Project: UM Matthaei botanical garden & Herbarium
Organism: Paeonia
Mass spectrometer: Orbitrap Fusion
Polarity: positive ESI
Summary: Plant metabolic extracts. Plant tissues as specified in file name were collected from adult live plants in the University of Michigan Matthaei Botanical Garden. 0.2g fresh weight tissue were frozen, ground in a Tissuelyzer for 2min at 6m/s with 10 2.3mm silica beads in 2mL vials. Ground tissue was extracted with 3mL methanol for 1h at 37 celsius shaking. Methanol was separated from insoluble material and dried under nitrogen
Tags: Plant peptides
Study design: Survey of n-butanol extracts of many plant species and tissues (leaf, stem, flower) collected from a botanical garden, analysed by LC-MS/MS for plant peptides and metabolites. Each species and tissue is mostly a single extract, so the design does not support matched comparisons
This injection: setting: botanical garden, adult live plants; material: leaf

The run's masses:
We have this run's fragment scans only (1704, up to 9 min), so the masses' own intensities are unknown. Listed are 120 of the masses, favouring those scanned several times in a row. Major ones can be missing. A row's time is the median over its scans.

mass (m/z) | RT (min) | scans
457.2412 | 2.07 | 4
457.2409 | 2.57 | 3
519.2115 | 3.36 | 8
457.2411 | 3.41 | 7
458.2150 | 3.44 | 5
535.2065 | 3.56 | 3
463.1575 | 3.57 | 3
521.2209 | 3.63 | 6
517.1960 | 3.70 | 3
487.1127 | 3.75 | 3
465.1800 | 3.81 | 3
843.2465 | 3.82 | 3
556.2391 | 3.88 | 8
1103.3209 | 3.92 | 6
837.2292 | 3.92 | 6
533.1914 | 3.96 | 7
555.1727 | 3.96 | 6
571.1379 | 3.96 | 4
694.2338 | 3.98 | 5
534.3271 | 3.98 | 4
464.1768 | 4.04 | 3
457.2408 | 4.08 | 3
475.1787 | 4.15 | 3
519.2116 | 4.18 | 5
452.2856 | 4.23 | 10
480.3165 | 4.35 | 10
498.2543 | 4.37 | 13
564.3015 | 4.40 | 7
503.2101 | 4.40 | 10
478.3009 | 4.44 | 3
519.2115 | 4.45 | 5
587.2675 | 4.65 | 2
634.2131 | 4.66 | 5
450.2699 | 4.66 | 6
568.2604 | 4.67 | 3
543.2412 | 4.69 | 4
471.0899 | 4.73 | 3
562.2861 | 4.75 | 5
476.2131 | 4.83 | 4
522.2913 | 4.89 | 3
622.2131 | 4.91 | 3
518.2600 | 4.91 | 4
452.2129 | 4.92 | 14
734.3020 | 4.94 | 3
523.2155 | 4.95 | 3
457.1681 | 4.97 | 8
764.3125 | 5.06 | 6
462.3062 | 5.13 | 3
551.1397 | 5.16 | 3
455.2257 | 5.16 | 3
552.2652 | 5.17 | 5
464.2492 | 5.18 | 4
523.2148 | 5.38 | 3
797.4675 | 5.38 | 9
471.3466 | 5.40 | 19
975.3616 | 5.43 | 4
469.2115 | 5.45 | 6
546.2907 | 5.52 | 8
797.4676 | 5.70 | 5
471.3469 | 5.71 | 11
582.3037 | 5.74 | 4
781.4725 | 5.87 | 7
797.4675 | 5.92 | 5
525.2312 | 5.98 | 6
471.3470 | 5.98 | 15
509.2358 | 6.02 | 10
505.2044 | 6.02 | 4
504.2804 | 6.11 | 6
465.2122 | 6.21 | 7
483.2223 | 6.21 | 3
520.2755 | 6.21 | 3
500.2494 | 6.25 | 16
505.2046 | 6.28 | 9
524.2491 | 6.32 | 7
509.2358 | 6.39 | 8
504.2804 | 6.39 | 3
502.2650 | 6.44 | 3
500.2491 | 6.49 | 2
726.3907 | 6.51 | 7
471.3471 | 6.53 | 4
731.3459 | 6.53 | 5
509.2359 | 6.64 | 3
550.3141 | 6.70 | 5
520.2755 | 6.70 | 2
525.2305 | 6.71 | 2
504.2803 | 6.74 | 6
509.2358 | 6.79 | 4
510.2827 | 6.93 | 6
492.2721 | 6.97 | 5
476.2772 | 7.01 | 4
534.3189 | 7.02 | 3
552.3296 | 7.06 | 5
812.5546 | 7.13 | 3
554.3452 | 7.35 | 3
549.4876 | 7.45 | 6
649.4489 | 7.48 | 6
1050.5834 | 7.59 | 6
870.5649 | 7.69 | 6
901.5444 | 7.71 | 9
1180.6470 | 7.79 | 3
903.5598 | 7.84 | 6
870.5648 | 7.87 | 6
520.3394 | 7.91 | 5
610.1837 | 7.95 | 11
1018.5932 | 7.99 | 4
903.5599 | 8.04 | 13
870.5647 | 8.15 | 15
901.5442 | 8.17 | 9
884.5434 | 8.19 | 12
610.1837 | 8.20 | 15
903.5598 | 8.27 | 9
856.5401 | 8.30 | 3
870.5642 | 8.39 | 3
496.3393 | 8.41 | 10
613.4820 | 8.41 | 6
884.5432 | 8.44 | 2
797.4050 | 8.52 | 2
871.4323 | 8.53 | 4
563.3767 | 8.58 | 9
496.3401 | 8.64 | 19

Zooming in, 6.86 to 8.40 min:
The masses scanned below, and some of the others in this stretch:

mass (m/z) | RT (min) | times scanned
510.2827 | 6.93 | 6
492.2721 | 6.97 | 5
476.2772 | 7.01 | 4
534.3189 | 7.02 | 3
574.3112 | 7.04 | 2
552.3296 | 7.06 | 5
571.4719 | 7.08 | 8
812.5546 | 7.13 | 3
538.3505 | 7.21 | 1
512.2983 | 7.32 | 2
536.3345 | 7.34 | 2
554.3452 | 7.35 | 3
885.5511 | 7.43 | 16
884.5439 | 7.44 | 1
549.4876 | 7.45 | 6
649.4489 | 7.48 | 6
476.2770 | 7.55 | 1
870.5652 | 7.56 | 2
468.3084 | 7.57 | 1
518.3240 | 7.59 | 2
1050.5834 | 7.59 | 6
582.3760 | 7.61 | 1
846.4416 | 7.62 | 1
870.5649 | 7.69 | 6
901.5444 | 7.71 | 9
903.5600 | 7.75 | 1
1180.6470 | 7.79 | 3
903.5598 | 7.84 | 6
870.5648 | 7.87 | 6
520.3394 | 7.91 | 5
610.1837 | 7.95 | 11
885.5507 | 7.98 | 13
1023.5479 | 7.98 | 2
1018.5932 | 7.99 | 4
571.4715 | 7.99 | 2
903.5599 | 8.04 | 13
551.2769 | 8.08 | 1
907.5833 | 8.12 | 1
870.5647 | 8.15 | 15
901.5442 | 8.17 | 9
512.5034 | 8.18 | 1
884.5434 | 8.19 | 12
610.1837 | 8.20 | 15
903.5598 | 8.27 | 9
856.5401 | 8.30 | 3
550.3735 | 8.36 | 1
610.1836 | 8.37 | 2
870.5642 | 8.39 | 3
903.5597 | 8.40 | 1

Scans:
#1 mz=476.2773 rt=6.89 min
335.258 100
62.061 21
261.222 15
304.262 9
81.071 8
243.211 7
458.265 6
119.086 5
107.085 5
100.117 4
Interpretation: Level 3: LPE 18:3 | C23H42NO7P | [M+H]+.
Fragment ions: 62.061 C2H8NO+; 81.071 C6H9+; 107.085 C8H11+; 119.086 C9H11+; 243.211 C18H27+; 261.222 C18H29O+; 335.258 C21H35O3+

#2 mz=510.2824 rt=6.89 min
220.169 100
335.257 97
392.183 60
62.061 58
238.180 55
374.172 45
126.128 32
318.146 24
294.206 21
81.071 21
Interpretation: Best ion formula, uncertain: C23H45NO9P+. This ion alone may not settle the call. (p = 0.70).
Fragment ions: 62.061 C2H8NO+; 81.071 C6H9+; 126.128 C8H16N+; 220.169 C14H22NO+; 238.180 C14H24NO2+; 294.206 C17H28NO3+; 335.257 C21H35O3+; 392.183 C17H31NO7P+

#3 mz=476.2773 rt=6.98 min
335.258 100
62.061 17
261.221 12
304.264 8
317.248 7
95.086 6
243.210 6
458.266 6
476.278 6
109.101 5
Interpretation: Fragments are those of a lysophosphatidylethanolamine. Mass fits LPE 18:3, C23H42NO7P, as [M+H]+.
Fragment ions: 62.061 C2H8NO+; 95.086 C7H11+; 109.101 C8H13+; 243.210 C18H27+; 261.221 C18H29O+; 304.264 C20H34NO+; 317.248 C21H33O2+; 335.258 C21H35O3+; 458.266 C23H41NO6P+; 476.278 C23H43NO7P+ (precursor)

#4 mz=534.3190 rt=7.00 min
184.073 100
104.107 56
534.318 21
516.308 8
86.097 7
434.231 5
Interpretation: Probably PC 18:2, C26H48NO8P, as [M+H]+. (p = 0.88).
Fragment ions: 86.097 C5H12N+; 104.107 C5H14NO+; 184.073 C5H15NO4P+; 434.231 C20H37NO7P+; 516.308 C26H47NO7P+; 534.318 C26H49NO8P+ (precursor)

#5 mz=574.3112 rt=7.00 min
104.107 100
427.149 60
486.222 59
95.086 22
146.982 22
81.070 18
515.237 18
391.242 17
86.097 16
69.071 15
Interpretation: Tentatively the lipid LPC 18:2;O2 (C26H50NO9P, [M+Na]+). (p = 0.53).
Fragment ions: 69.071 C5H9+; 81.070 C6H9+; 86.097 C5H12N+; 95.086 C7H11+; 104.107 C5H14NO+; 146.982 C2H5NaO4P+; 486.222 C21H38NNaO8P+; 515.237 C23H41NaO9P+

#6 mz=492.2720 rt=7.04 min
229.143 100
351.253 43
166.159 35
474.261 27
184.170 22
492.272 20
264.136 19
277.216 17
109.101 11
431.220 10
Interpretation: Best ion formula, uncertain: C23H43NO8P+. This scan alone may not settle the call. (p = 0.78).
Fragment ions: 109.101 C8H13+; 166.159 C11H20N+; 184.170 C11H22NO+; 229.143 C12H21O4+; 264.136 C11H23NO4P+; 277.216 C18H29O2+; 351.253 C21H35O4+; 431.220 C21H36O7P+; 474.261 C23H41NO7P+; 492.272 C23H43NO8P+ (precursor)

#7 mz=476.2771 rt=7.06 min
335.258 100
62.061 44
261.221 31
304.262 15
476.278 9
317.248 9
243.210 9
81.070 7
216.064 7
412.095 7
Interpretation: [M+H]+ of LPE 18:3, C23H42NO7P (rule-based lipid annotation).
Fragment ions: 62.061 C2H8NO+; 81.070 C6H9+; 216.064 C5H15NO6P+; 243.210 C18H27+; 261.221 C18H29O+; 317.248 C21H33O2+; 335.258 C21H35O3+; 476.278 C23H43NO7P+ (precursor)

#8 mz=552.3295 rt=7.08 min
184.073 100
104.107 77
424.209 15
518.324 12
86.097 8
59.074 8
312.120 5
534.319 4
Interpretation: Appears at about the same time as scan 5, and together they fit one molecule, C26H50NO9P, as [M+Na]+ there and [M+H]+ here. Tentatively the lipid LPC 18:2;O2 (C26H50NO9P, [M+H]+). (p = 0.91).
Fragment ions: 86.097 C5H12N+; 104.107 C5H14NO+; 184.073 C5H15NO4P+; 424.209 C18H35NO8P+; 534.319 C26H49NO8P+

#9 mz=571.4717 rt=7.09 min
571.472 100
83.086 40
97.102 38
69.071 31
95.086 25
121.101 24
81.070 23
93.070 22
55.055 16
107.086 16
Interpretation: Best ion formula, uncertain: C37H63O4+.
Fragment ions: 55.055 C4H7+; 69.071 C5H9+; 81.070 C6H9+; 83.086 C6H11+; 93.070 C7H9+; 95.086 C7H11+; 97.102 C7H13+; 107.086 C8H11+; 121.101 C9H13+; 571.472 C37H63O4+ (precursor)

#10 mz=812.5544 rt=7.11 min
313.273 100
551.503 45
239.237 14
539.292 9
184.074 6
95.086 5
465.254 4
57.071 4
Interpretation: Level 3: SQDG 16:0_16:0 | C41H78O12S | [M+NH4]+.
Fragment ions: 57.071 C4H9+; 95.086 C7H11+; 239.237 C16H31O+; 313.273 C19H37O3+; 551.503 C35H67O4+

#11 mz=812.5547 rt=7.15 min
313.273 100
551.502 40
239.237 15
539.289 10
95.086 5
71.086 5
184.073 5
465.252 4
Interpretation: sulfoquinovosyldiacylglycerol; SQDG 16:0_16:0; C41H78O12S; [M+NH4]+. The spectrum gives chain length, not branching or attachment site.
Fragment ions: 71.086 C5H11+; 95.086 C7H11+; 239.237 C16H31O+; 313.273 C19H37O3+; 465.252 C22H41O8S+; 539.289 C25H47O10S+

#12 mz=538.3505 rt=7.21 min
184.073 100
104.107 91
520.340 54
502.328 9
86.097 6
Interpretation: Lipid LPC 18:1;O (C26H52NO8P, [M+H]+); chains and positions are not fixed. (p = 0.90).
Fragment ions: 86.097 C5H12N+; 104.107 C5H14NO+; 184.073 C5H15NO4P+; 502.328 C26H49NO6P+; 520.340 C26H51NO7P+

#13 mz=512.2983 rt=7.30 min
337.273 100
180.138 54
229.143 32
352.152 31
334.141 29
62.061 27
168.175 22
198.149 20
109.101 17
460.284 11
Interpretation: C23H47NO9P+; most likely C23H46NO9P as [M+H]+. No structure assigned. (p = 0.96). Likely class: Glycerophospholipids.
Fragment ions: 62.061 C2H8NO+; 109.101 C8H13+; 168.175 C11H22N+; 180.138 C11H18NO+; 198.149 C11H20NO2+; 229.143 C12H21O4+; 337.273 C21H37O3+; 352.152 C14H27NO7P+

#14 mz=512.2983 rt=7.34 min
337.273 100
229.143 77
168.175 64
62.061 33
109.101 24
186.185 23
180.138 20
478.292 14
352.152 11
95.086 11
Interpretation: C23H47NO9P+; most likely C23H46NO9P as [M+H]+. No structure assigned. (p = 0.95). Likely class: Glycerophospholipids.
Fragment ions: 62.061 C2H8NO+; 95.086 C7H11+; 109.101 C8H13+; 168.175 C11H22N+; 180.138 C11H18NO+; 186.185 C11H24NO+; 229.143 C12H21O4+; 337.273 C21H37O3+; 352.152 C14H27NO7P+

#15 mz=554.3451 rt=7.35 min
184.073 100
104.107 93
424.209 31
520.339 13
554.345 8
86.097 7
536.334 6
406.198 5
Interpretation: Tentatively the lipid PC 18:0;O (C26H52NO9P, [M+H]+). (p = 0.90).
Fragment ions: 86.097 C5H12N+; 104.107 C5H14NO+; 184.073 C5H15NO4P+; 424.209 C18H35NO8P+; 536.334 C26H51NO8P+; 554.345 C26H53NO9P+ (precursor)

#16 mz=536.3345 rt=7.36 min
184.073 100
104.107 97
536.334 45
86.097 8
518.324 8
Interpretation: Comes out with scan 15, and together they fit one molecule, C26H52NO9P, as [M+H]+ there and [M+H-H2O]+ here. Without that clue: Tentatively the lipid LPC 18:2;O (C26H50NO8P, [M+H]+). (p = 0.95).
Fragment ions: 86.097 C5H12N+; 104.107 C5H14NO+; 184.073 C5H15NO4P+; 518.324 C26H49NO7P+; 536.334 C26H51NO8P+ (precursor)

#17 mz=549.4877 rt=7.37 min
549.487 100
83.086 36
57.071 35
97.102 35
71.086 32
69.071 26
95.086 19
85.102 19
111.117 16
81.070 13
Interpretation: Composition C35H65O4+; not identified further. (p = 0.97).
Fragment ions: 57.071 C4H9+; 69.071 C5H9+; 71.086 C5H11+; 81.070 C6H9+; 83.086 C6H11+; 85.102 C6H13+; 95.086 C7H11+; 97.102 C7H13+; 111.117 C8H15+; 549.487 C35H65O4+ (precursor)

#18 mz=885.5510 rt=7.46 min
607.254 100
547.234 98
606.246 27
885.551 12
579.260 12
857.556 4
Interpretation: Tentatively Pheophytin-b, C=Cc1c(C)c2cc3nc(c4c5[nH]c(cc6nc(cc1[nH]2)C(C=O)=C6CC)c(C)c5C(=O)C4C(=O)OC)C(CCC(=O)OCC=C(C)CCCC(C)CCCC(C)CCCC(C)C)C3C or a related isomer (C55H72N4O6, [M+H]+). (p = 0.67). Likely class: Tetrapyrroles and derivatives.
Fragment ions: 547.234 C33H31N4O4+; 579.260 C34H35N4O5+; 606.246 C35H34N4O6+•; 607.254 C35H35N4O6+; 857.556 C54H73N4O5+; 885.551 C55H73N4O6+ (precursor)

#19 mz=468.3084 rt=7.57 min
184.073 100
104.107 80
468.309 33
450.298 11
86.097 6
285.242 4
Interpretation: LPC 14:0, C22H46NO7P, [M+H]+; lysophosphatidylcholine by its class-specific fragments.
Fragment ions: 86.097 C5H12N+; 104.107 C5H14NO+; 184.073 C5H15NO4P+; 285.242 C17H33O3+; 450.298 C22H45NO6P+; 468.309 C22H47NO7P+ (precursor)

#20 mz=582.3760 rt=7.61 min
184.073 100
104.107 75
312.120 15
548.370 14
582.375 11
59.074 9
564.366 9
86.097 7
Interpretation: Tentatively the lipid LPC 20:1;O2 (C28H56NO9P, [M+H]+). (p = 0.82).
Fragment ions: 86.097 C5H12N+; 104.107 C5H14NO+; 184.073 C5H15NO4P+; 312.120 C11H23NO7P+; 564.366 C28H55NO8P+; 582.375 C28H57NO9P+ (precursor)

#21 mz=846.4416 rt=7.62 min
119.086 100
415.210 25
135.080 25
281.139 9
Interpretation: Low-mass fragments fit 135.080 C9H11O+, 119.086 C9H11+. No confident formula. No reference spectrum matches.

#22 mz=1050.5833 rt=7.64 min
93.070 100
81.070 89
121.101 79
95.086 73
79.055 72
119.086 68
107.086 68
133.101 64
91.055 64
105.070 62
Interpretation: Low-mass fragments fit 133.101 C10H13+, 121.101 C9H13+, 119.086 C9H11+, 107.086 C8H11+, 105.070 C8H9+, 95.086 C7H11+, 93.070 C7H9+, 91.055 C7H7+, 81.070 C6H9+, 79.055 C6H7+. No confident formula. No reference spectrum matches.

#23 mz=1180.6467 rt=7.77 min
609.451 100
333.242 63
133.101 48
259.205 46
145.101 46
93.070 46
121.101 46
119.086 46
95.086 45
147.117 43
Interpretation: Low-mass fragments fit 147.117 C11H15+, 145.101 C11H13+, 133.101 C10H13+, 121.101 C9H13+, 119.086 C9H11+, 95.086 C7H11+, 93.070 C7H9+. No confident formula. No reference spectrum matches.

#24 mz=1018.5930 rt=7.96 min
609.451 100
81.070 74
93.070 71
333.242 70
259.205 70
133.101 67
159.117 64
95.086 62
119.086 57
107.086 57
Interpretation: Low-mass fragments fit 159.117 C12H15+, 133.101 C10H13+, 119.086 C9H11+, 107.086 C8H11+, 95.086 C7H11+, 93.070 C7H9+, 81.070 C6H9+. No confident formula. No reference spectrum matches.

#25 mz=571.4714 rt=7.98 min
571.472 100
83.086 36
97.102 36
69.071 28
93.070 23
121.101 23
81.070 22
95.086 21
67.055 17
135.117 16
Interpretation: Best ion formula, uncertain: C37H63O4+.
Fragment ions: 67.055 C5H7+; 69.071 C5H9+; 81.070 C6H9+; 83.086 C6H11+; 93.070 C7H9+; 95.086 C7H11+; 97.102 C7H13+; 121.101 C9H13+; 135.117 C10H15+; 571.472 C37H63O4+ (precursor)

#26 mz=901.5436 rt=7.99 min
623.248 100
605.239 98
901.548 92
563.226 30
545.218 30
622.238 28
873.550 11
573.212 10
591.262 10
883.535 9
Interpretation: Best ion formula, uncertain: C55H73N4O7+.

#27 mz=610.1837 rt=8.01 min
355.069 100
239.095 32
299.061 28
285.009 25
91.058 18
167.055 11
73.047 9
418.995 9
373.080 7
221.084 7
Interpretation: Likely siloxane background ion. (p = 0.95)

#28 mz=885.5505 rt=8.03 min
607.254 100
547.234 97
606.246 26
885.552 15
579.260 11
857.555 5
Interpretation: Tentatively Pheophytin-b, C=Cc1c(C)c2cc3nc(c4c5[nH]c(cc6nc(cc1[nH]2)C(C=O)=C6CC)c(C)c5C(=O)C4C(=O)OC)C(CCC(=O)OCC=C(C)CCCC(C)CCCC(C)CCCC(C)C)C3C or a related isomer (C55H72N4O6, [M+H]+). (p = 0.67). Likely class: Tetrapyrroles and derivatives.
Fragment ions: 547.234 C33H31N4O4+; 579.260 C34H35N4O5+; 606.246 C35H34N4O6+•; 607.254 C35H35N4O6+; 885.552 C55H73N4O6+ (precursor)

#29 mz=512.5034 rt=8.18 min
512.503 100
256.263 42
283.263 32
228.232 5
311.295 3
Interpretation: Composition C32H66NO3+; not identified further. (p = 0.99).
Fragment ions: 228.232 C14H30NO+; 256.263 C16H34NO+; 283.263 C18H35O2+; 311.295 C20H39O2+; 512.503 C32H66NO3+ (precursor)

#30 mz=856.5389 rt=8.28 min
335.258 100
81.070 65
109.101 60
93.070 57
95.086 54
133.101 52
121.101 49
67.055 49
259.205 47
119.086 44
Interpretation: Best formula C45H74O14 as [M+NH4]+; not identified further.
Fragment ions: 67.055 C5H7+; 81.070 C6H9+; 93.070 C7H9+; 95.086 C7H11+; 109.101 C8H13+; 119.086 C9H11+; 121.101 C9H13+; 133.101 C10H13+; 259.205 C18H27O+; 335.258 C21H35O3+

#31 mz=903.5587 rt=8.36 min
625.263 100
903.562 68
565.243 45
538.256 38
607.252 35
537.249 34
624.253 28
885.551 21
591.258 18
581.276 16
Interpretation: Best ion formula, uncertain: C55H75N4O7+.

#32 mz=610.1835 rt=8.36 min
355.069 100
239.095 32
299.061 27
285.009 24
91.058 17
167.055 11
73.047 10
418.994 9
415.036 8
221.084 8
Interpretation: Likely siloxane background ion. (p = 0.95)

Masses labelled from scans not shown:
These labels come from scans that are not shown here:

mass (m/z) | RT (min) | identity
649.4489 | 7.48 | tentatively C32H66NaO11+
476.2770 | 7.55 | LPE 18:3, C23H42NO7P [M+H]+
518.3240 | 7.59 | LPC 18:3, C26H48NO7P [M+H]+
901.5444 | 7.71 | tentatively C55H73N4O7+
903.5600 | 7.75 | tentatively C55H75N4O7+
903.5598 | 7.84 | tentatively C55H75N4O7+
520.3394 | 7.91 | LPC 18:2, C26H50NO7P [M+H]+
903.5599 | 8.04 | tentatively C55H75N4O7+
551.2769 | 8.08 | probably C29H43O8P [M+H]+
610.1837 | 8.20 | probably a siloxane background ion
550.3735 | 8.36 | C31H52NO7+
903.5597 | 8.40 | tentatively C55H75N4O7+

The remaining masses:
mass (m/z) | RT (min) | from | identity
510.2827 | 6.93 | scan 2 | tentatively C23H45NO9P+
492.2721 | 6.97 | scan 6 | tentatively C23H43NO8P+
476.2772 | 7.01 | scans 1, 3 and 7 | LPE 18:3, C23H42NO7P [M+H]+
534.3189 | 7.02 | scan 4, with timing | likely PC 18:2, C26H48NO8P [M+H]+, though it may just be [M+H-H2O]+ of the molecule that gives 552.3296 (tentatively LPC 18:2;O2)
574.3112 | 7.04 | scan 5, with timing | probably [M+Na]+ of the molecule that gives 552.3296 (tentatively LPC 18:2;O2)
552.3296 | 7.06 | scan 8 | tentatively LPC 18:2;O2, C26H50NO9P [M+H]+
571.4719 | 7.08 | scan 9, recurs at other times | tentatively C37H63O4+ (perhaps background, or a peak's tail)
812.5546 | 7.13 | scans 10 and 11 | SQDG 16:0_16:0, C41H78O12S [M+NH4]+
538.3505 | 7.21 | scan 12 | LPC 18:1;O, C26H52NO8P [M+H]+
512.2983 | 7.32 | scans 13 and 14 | probably C23H46NO9P [M+H]+
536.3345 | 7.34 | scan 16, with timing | tentatively LPC 18:2;O, C26H50NO8P [M+H]+, though it may just be [M+H-H2O]+ of the molecule that gives 554.3452 (tentatively PC 18:0;O)
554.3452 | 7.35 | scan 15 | tentatively PC 18:0;O, C26H52NO9P [M+H]+
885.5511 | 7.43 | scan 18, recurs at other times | tentatively Pheophytin-b or an isomer, C55H72N4O6 [M+H]+ (perhaps background, or a peak's tail)
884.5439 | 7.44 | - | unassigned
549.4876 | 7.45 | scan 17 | C35H65O4+
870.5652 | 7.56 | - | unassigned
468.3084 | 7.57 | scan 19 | LPC 14:0, C22H46NO7P [M+H]+
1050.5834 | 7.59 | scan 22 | unassigned
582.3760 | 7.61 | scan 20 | tentatively LPC 20:1;O2, C28H56NO9P [M+H]+
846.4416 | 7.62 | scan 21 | unassigned
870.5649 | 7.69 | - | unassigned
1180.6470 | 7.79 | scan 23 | unassigned
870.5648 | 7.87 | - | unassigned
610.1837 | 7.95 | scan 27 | probably a siloxane background ion
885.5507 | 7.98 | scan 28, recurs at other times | tentatively Pheophytin-b or an isomer, C55H72N4O6 [M+H]+ (perhaps background, or a peak's tail)
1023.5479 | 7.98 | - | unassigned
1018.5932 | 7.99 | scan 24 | unassigned
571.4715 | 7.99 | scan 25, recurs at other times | tentatively C37H63O4+ (perhaps background, or a peak's tail)
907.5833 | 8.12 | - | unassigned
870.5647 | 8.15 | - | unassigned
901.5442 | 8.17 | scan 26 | tentatively C55H73N4O7+
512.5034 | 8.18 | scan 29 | C32H66NO3+
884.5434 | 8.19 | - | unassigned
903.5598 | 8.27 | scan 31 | tentatively C55H75N4O7+
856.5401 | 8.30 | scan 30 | probably C45H74O14 [M+NH4]+
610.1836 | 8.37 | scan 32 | probably a siloxane background ion
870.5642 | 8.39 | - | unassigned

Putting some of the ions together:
- At 7.06 min, 2 masses probably come from one molecule, tentatively LPC 18:2;O2 (C26H50NO9P): 552.3296 [M+H]+ and 574.3112 [M+Na]+.